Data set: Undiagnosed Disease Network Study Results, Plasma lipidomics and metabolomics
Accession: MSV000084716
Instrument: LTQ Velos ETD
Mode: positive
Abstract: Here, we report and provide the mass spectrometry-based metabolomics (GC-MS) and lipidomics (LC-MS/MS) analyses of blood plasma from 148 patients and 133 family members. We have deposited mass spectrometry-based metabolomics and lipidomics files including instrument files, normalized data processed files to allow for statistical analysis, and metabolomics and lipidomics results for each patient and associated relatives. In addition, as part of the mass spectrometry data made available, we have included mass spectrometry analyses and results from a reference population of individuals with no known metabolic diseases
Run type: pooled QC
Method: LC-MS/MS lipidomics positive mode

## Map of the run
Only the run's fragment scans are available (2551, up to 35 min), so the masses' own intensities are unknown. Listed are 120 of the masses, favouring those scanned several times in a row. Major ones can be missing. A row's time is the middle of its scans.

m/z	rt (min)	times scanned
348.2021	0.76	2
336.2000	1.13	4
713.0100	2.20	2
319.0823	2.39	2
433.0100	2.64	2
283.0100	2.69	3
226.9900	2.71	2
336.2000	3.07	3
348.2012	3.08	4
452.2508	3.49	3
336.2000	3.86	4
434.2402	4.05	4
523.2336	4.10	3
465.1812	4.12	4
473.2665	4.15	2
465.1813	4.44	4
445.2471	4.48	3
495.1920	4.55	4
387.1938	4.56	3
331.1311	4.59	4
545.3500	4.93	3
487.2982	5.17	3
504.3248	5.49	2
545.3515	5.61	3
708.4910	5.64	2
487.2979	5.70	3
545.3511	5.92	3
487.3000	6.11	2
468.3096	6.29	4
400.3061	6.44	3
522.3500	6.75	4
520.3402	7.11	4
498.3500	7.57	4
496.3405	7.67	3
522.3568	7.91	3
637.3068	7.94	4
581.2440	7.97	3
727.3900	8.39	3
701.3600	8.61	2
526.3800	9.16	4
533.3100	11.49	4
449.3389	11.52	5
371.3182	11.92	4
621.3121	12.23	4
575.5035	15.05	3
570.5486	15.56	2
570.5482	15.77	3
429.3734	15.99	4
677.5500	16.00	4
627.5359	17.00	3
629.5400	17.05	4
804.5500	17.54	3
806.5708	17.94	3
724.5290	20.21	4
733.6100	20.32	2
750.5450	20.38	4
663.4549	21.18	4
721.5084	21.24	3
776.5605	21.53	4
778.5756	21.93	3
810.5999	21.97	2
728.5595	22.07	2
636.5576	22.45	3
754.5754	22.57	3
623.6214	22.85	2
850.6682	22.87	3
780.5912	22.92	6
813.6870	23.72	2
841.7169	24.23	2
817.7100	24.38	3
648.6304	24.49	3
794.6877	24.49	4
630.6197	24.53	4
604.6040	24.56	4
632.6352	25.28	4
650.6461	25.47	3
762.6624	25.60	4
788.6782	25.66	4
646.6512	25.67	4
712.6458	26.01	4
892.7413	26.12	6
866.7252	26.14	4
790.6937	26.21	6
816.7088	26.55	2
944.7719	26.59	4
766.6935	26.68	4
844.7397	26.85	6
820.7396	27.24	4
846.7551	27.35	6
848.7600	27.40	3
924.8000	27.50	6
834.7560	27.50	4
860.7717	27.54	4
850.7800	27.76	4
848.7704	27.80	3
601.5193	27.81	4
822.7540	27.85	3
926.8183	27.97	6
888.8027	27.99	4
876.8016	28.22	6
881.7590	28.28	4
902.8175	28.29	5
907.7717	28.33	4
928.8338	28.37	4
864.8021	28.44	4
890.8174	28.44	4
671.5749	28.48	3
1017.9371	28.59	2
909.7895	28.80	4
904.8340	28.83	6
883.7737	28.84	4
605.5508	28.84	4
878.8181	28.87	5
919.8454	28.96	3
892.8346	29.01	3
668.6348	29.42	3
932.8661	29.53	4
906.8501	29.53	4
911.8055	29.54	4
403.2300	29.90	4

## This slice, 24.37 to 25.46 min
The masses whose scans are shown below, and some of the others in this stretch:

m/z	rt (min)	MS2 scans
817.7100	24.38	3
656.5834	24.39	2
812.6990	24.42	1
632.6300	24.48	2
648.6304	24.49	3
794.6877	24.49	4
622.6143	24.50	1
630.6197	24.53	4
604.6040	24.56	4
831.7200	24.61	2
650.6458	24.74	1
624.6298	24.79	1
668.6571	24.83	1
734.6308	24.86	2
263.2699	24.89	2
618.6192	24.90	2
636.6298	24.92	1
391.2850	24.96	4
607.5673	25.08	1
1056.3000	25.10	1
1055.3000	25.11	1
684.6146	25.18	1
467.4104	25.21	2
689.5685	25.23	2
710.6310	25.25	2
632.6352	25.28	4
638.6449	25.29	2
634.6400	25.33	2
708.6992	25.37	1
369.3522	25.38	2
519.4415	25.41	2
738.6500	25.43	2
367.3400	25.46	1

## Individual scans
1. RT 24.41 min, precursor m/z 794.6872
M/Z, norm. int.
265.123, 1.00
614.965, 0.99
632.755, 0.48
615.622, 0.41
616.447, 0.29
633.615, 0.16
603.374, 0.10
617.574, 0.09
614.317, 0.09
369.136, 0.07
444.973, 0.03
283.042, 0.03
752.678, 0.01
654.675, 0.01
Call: Ion formula C48H92NO7+; adduct and structure open. This scan alone may not settle the call. Some main peaks are unassigned, so the spectrum may be mixed.

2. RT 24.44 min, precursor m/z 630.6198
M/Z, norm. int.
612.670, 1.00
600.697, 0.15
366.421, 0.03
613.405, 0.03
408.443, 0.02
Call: Tentative composition C42H80NO2+. Another ion of the same compound would help confirm this. Some main peaks are unassigned, so the spectrum may be mixed.

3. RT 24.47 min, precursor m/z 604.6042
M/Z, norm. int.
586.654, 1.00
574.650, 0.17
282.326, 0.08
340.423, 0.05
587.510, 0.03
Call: Likely inorganic or metal-containing ion. Confidence 0.80.

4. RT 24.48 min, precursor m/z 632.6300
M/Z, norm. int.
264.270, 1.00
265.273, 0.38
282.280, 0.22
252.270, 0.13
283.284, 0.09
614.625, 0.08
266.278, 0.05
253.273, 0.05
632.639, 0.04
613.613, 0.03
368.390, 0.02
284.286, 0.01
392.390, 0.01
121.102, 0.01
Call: Likely inorganic or metal-containing ion. This scan alone may not settle the call. Confidence 0.76.

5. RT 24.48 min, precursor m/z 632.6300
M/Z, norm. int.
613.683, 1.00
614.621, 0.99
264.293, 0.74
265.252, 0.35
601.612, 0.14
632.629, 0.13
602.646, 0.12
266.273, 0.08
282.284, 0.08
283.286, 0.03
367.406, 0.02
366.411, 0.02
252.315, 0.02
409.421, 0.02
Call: Likely inorganic or metal-containing ion. This scan alone may not settle the call. Confidence 0.78.

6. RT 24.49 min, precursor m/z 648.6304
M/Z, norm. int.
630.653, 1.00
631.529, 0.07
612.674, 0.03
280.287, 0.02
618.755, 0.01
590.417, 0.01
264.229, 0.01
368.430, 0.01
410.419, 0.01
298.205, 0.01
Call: Tentative composition C42H82NO3+. Some main peaks are unassigned, so the spectrum may be mixed.

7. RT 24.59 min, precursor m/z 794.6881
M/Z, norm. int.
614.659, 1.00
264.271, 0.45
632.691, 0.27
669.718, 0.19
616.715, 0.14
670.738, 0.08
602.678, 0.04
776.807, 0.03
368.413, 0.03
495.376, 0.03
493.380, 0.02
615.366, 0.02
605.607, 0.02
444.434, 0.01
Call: Probably HexCer 42:1;O2, C48H93NO8, as [M+H-H2O]+. This scan alone may not settle the call. Confidence 0.86.
Peaks:
- 614.659: C43H84N+

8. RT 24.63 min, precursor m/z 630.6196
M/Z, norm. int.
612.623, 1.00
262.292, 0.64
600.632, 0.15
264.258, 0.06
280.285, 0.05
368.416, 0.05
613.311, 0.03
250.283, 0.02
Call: Tentative composition C42H80NO2+. This scan alone may not settle the call. Some main peaks are unassigned, so the spectrum may be mixed.

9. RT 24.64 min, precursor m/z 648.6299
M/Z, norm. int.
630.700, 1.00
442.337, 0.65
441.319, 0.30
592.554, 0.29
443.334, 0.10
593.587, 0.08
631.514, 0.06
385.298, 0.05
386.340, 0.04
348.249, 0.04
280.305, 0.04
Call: Tentative composition C42H82NO3+.

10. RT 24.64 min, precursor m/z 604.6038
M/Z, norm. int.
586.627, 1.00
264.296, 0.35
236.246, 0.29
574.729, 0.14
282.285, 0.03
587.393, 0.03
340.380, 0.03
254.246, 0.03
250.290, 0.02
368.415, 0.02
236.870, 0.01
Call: Tentative composition C40H78NO2+. Some main peaks are unassigned, so the spectrum may be mixed.

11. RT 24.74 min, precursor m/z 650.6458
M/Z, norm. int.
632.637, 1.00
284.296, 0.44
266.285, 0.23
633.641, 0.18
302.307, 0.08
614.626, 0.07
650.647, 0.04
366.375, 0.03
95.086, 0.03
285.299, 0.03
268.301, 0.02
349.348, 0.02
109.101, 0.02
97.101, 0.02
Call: Tentatively the lipid Cer 42:1;O2 (C42H83NO3, [M+H]+). Confidence 0.67.
Peaks:
- 650.647: precursor
- 632.637: C42H82NO2+
- 614.626: C42H80NO+
- 302.307: C18H40NO2+
- 284.296: C18H38NO+
- 266.285: C18H36N+

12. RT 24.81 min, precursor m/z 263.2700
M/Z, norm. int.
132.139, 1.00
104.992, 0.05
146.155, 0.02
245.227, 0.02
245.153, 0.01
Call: Tentative composition C14H35N2O2+. Confidence 0.74.
Peaks:
- 132.139: C7H18NO+

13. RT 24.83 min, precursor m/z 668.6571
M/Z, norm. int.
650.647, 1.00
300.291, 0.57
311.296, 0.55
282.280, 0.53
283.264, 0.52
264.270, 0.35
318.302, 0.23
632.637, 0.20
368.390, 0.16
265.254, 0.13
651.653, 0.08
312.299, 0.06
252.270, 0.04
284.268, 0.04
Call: Probably Cer 42:0;O3, C42H85NO4, as [M+H]+. Confidence 0.75.
Peaks:
- 650.647: C42H84NO3+
- 632.637: C42H82NO2+
- 368.390: C24H50NO+
- 318.302: C18H40NO3+
- 311.296: C20H39O2+
- 300.291: C18H38NO2+
- 283.264: C18H35O2+
- 282.280: C18H36NO+
- 265.254: C18H33O+
- 264.270: C18H34N+
- 252.270: C17H34N+

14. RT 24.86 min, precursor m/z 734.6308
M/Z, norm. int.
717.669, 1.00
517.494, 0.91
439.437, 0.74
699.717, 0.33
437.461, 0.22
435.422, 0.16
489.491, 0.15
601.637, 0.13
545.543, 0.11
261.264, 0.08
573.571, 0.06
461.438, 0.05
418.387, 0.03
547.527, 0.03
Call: Ion formula C45H84NO6+; adduct and structure open. This scan alone may not settle the call.

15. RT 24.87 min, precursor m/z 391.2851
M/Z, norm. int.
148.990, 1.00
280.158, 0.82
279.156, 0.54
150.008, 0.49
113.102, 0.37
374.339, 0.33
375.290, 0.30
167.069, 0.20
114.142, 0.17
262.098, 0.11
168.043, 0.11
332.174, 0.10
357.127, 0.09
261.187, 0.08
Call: Tentative composition C24H39O4+. Some main peaks are unassigned, so the spectrum may be mixed.

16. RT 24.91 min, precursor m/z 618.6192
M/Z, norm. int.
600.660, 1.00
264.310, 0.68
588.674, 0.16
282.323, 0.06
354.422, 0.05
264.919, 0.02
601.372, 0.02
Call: Likely inorganic or metal-containing ion. This scan alone may not settle the call. Confidence 0.78.

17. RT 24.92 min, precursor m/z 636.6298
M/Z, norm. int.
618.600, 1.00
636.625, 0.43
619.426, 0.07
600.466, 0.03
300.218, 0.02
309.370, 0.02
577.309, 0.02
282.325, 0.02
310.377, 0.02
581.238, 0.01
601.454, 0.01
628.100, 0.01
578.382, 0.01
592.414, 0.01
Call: Ion formula C41H82NO3+; adduct and structure open. This scan alone may not settle the call.

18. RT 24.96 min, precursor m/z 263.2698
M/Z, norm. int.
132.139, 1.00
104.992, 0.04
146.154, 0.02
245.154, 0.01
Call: Tentative composition C14H35N2O2+. Confidence 0.74.
Peaks:
- 132.139: C7H18NO+

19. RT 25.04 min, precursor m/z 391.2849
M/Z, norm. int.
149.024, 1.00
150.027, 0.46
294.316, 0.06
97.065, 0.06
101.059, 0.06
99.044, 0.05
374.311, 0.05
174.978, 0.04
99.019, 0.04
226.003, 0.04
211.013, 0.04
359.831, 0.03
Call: Tentatively Dioctyl Phthalate, CCCCCCCCOC(=O)c1ccccc1C(=O)OCCCCCCCC or a related isomer (C24H38O4, [M+H]+). Confidence 0.58. Likely class: Benzene and substituted derivatives.
Ranked candidates for C24H38O4 [M+H]+:
- Dioctyl Phthalate, CCCCCCCCOC(=O)c1ccccc1C(=O)OCCCCCCCC, p=8%
- Diisooctyl phthalate, CC(C)CCCCCOC(=O)c1ccccc1C(=O)OCCCCCC(C)C, p=7%
- Di-n-2-propylpentylphthalate, CCCC(CCC)COC(=O)c1ccccc1C(=O)OCC(CCC)CCC, p=6%
- not listed, p=79%
Peaks:
- 149.024: C8H5O3+
- 101.059: C5H9O2+
- 99.044: C5H7O2+
- 97.065: C6H9O+

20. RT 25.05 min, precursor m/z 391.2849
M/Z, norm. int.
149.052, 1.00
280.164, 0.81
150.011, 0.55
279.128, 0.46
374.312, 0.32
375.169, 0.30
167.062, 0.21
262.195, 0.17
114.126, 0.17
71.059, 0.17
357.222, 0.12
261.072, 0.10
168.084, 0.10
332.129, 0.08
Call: Ion formula C24H39O4+; adduct and structure open. This scan alone may not settle the call. Some main peaks are unassigned, so the spectrum may be mixed.

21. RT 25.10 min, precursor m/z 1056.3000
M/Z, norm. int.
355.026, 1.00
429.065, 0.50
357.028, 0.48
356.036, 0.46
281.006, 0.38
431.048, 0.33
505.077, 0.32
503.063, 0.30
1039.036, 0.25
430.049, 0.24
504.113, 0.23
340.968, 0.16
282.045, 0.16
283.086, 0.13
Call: Likely siloxane background ion. This scan alone may not settle the call. Confidence 0.93.

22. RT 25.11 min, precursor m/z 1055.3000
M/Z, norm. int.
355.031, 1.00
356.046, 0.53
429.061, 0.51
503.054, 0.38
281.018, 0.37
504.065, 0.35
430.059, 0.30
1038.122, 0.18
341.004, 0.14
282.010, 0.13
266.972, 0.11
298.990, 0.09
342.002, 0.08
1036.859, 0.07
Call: Likely siloxane background ion. This scan alone may not settle the call. Confidence 0.93.

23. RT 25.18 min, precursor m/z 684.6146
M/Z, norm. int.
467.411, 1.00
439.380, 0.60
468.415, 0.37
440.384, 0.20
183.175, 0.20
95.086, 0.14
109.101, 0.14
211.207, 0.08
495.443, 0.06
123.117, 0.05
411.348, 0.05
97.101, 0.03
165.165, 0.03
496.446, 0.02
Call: [M+NH4]+ of TG 38:0, C41H78O6 (rule-based lipid annotation).
Peaks:
- 495.443: C31H59O4+
- 467.411: C29H55O4+
- 439.380: C27H51O4+
- 411.348: C25H47O4+
- 211.207: C14H27O+
- 183.175: C12H23O+
- 123.117: C9H15+
- 109.101: C8H13+
- 95.086: C7H11+

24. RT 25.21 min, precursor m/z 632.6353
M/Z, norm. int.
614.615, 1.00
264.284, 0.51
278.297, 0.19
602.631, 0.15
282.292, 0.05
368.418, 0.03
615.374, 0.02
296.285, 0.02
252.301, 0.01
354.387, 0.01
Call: Ion formula C42H82NO2+; adduct and structure open. This scan alone may not settle the call. Some main peaks are unassigned, so the spectrum may be mixed.

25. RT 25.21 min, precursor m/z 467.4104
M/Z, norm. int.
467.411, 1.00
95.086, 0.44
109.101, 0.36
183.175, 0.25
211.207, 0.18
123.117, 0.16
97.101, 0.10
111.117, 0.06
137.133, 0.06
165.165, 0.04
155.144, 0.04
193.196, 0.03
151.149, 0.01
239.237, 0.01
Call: Tentative composition C29H55O4+. Confidence 0.66.
Peaks:
- 467.411: precursor
- 211.207: C14H27O+
- 193.196: C14H25+
- 183.175: C12H23O+
- 165.165: C12H21+
- 155.144: C10H19O+
- 137.133: C10H17+
- 123.117: C9H15+
- 111.117: C8H15+
- 109.101: C8H13+
- 97.101: C7H13+
- 95.086: C7H11+

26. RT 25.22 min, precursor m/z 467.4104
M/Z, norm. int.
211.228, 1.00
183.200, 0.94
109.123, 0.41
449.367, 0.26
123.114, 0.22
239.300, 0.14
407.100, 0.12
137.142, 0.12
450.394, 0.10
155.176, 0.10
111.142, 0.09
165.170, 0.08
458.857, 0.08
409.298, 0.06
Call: Tentative composition C29H55O4+. This scan alone may not settle the call.

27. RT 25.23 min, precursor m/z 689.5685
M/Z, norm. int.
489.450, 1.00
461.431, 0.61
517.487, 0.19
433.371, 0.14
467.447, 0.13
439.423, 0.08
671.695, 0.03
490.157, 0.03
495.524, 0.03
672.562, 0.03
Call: Elutes with scan 23, and together they fit one molecule, C41H78O6, as [M+NH4]+ there and [M+Na]+ here. So this ion is probably C41H78NaO6+.

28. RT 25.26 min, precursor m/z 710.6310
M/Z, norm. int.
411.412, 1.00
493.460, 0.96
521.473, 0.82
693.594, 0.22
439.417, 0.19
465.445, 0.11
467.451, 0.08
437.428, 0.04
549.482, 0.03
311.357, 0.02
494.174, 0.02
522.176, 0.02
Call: Ion formula C43H84NO6+; adduct and structure open. This scan alone may not settle the call.

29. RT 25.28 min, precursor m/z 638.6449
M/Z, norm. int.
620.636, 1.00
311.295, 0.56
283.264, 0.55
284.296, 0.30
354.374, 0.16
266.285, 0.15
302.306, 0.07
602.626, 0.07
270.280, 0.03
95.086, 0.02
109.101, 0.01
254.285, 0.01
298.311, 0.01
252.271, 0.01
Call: Probably Cer 41:0;O2, C41H83NO3, as [M+H]+. Confidence 0.78.
Peaks:
- 620.636: C41H82NO2+
- 602.626: C41H80NO+
- 354.374: C23H48NO+
- 311.295: C20H39O2+
- 302.306: C18H40NO2+
- 284.296: C18H38NO+
- 283.264: C18H35O2+
- 266.285: C18H36N+

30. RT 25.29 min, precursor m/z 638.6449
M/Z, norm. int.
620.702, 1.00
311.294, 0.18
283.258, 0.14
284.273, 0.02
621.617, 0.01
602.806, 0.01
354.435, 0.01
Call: Ion formula C41H84NO3+; adduct and structure open. This scan alone may not settle the call. Some main peaks are unassigned, so the spectrum may be mixed.

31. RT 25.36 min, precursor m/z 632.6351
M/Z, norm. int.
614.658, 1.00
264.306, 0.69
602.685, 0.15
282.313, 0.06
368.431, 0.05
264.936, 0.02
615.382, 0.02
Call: Tentative composition C42H82NO2+. This scan alone may not settle the call. Some main peaks are unassigned, so the spectrum may be mixed.

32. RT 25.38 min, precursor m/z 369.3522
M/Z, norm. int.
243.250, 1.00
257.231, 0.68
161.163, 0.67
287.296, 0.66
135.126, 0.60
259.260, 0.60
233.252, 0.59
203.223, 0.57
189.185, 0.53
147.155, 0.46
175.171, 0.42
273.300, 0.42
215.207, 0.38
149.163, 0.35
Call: Tentative composition C27H45+. This scan alone may not settle the call. Some main peaks are unassigned, so the spectrum may be mixed.

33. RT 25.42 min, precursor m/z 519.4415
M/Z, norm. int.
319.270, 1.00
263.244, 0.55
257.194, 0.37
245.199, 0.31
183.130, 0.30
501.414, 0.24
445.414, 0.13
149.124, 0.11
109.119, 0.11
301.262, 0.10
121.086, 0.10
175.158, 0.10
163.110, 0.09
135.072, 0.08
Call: Ion formula C33H59O4+; adduct and structure open. This scan alone may not settle the call.

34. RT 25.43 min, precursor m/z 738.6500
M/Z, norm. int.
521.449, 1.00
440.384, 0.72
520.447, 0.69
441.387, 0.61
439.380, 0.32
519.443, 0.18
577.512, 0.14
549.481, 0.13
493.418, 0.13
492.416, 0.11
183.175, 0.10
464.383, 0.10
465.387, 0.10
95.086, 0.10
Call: Low-mass fragments fit 95.086 C7H11+.

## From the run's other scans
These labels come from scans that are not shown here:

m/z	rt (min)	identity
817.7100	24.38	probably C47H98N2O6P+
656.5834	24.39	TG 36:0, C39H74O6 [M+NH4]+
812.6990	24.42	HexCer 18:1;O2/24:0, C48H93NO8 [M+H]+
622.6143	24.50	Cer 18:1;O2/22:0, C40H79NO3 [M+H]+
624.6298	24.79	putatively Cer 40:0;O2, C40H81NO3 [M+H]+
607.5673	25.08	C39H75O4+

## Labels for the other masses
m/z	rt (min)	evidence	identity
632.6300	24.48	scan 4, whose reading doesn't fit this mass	unassigned
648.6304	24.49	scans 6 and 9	tentatively C42H82NO3+ (the spectrum may be mixed)
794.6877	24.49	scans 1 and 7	likely HexCer 42:1;O2, C48H93NO8 [M+H-H2O]+
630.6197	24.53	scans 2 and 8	tentatively C42H80NO2+ (the spectrum may be mixed)
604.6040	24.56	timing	probably [M+H-H2O]+ of the molecule that gives 622.6143 (Cer 18:1;O2/22:0)
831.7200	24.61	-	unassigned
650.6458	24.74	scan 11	tentatively Cer 42:1;O2, C42H83NO3 [M+H]+
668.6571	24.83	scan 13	likely Cer 42:0;O3, C42H85NO4 [M+H]+
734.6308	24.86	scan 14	probably C45H84NO6+
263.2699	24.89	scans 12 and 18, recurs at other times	tentatively C14H35N2O2+ (perhaps background, or a peak's tail)
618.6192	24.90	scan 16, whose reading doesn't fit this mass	unassigned
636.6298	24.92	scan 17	probably C41H82NO3+
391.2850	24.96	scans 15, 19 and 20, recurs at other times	tentatively Dioctyl Phthalate or an isomer, C24H38O4 [M+H]+, usually a lab contaminant (perhaps background, or a peak's tail)
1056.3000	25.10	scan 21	probably a siloxane background ion
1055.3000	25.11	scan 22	probably a siloxane background ion
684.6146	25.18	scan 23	TG 38:0, C41H78O6 [M+NH4]+
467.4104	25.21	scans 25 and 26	tentatively C29H55O4+
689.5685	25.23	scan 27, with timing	probably [M+Na]+ of the molecule that gives 684.6146 (TG 38:0)
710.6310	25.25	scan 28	probably C43H84NO6+
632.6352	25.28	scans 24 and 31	probably C42H82NO2+ (the spectrum may be mixed)
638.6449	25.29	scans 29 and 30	likely Cer 41:0;O2, C41H83NO3 [M+H]+
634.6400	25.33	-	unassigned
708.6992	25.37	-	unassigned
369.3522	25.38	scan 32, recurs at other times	tentatively C27H45+ (the spectrum may be mixed) (perhaps background, or a peak's tail)
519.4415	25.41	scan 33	probably C33H59O4+
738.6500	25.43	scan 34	unassigned
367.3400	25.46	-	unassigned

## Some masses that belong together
- At 24.50 min, 2 masses probably come from one molecule, Cer 18:1;O2/22:0 (C40H79NO3): 622.6143 [M+H]+ and 604.6040 [M+H-H2O]+.
- At 25.18 min, 2 masses probably come from one molecule, TG 38:0 (C41H78O6): 684.6146 [M+NH4]+ and 689.5685 [M+Na]+.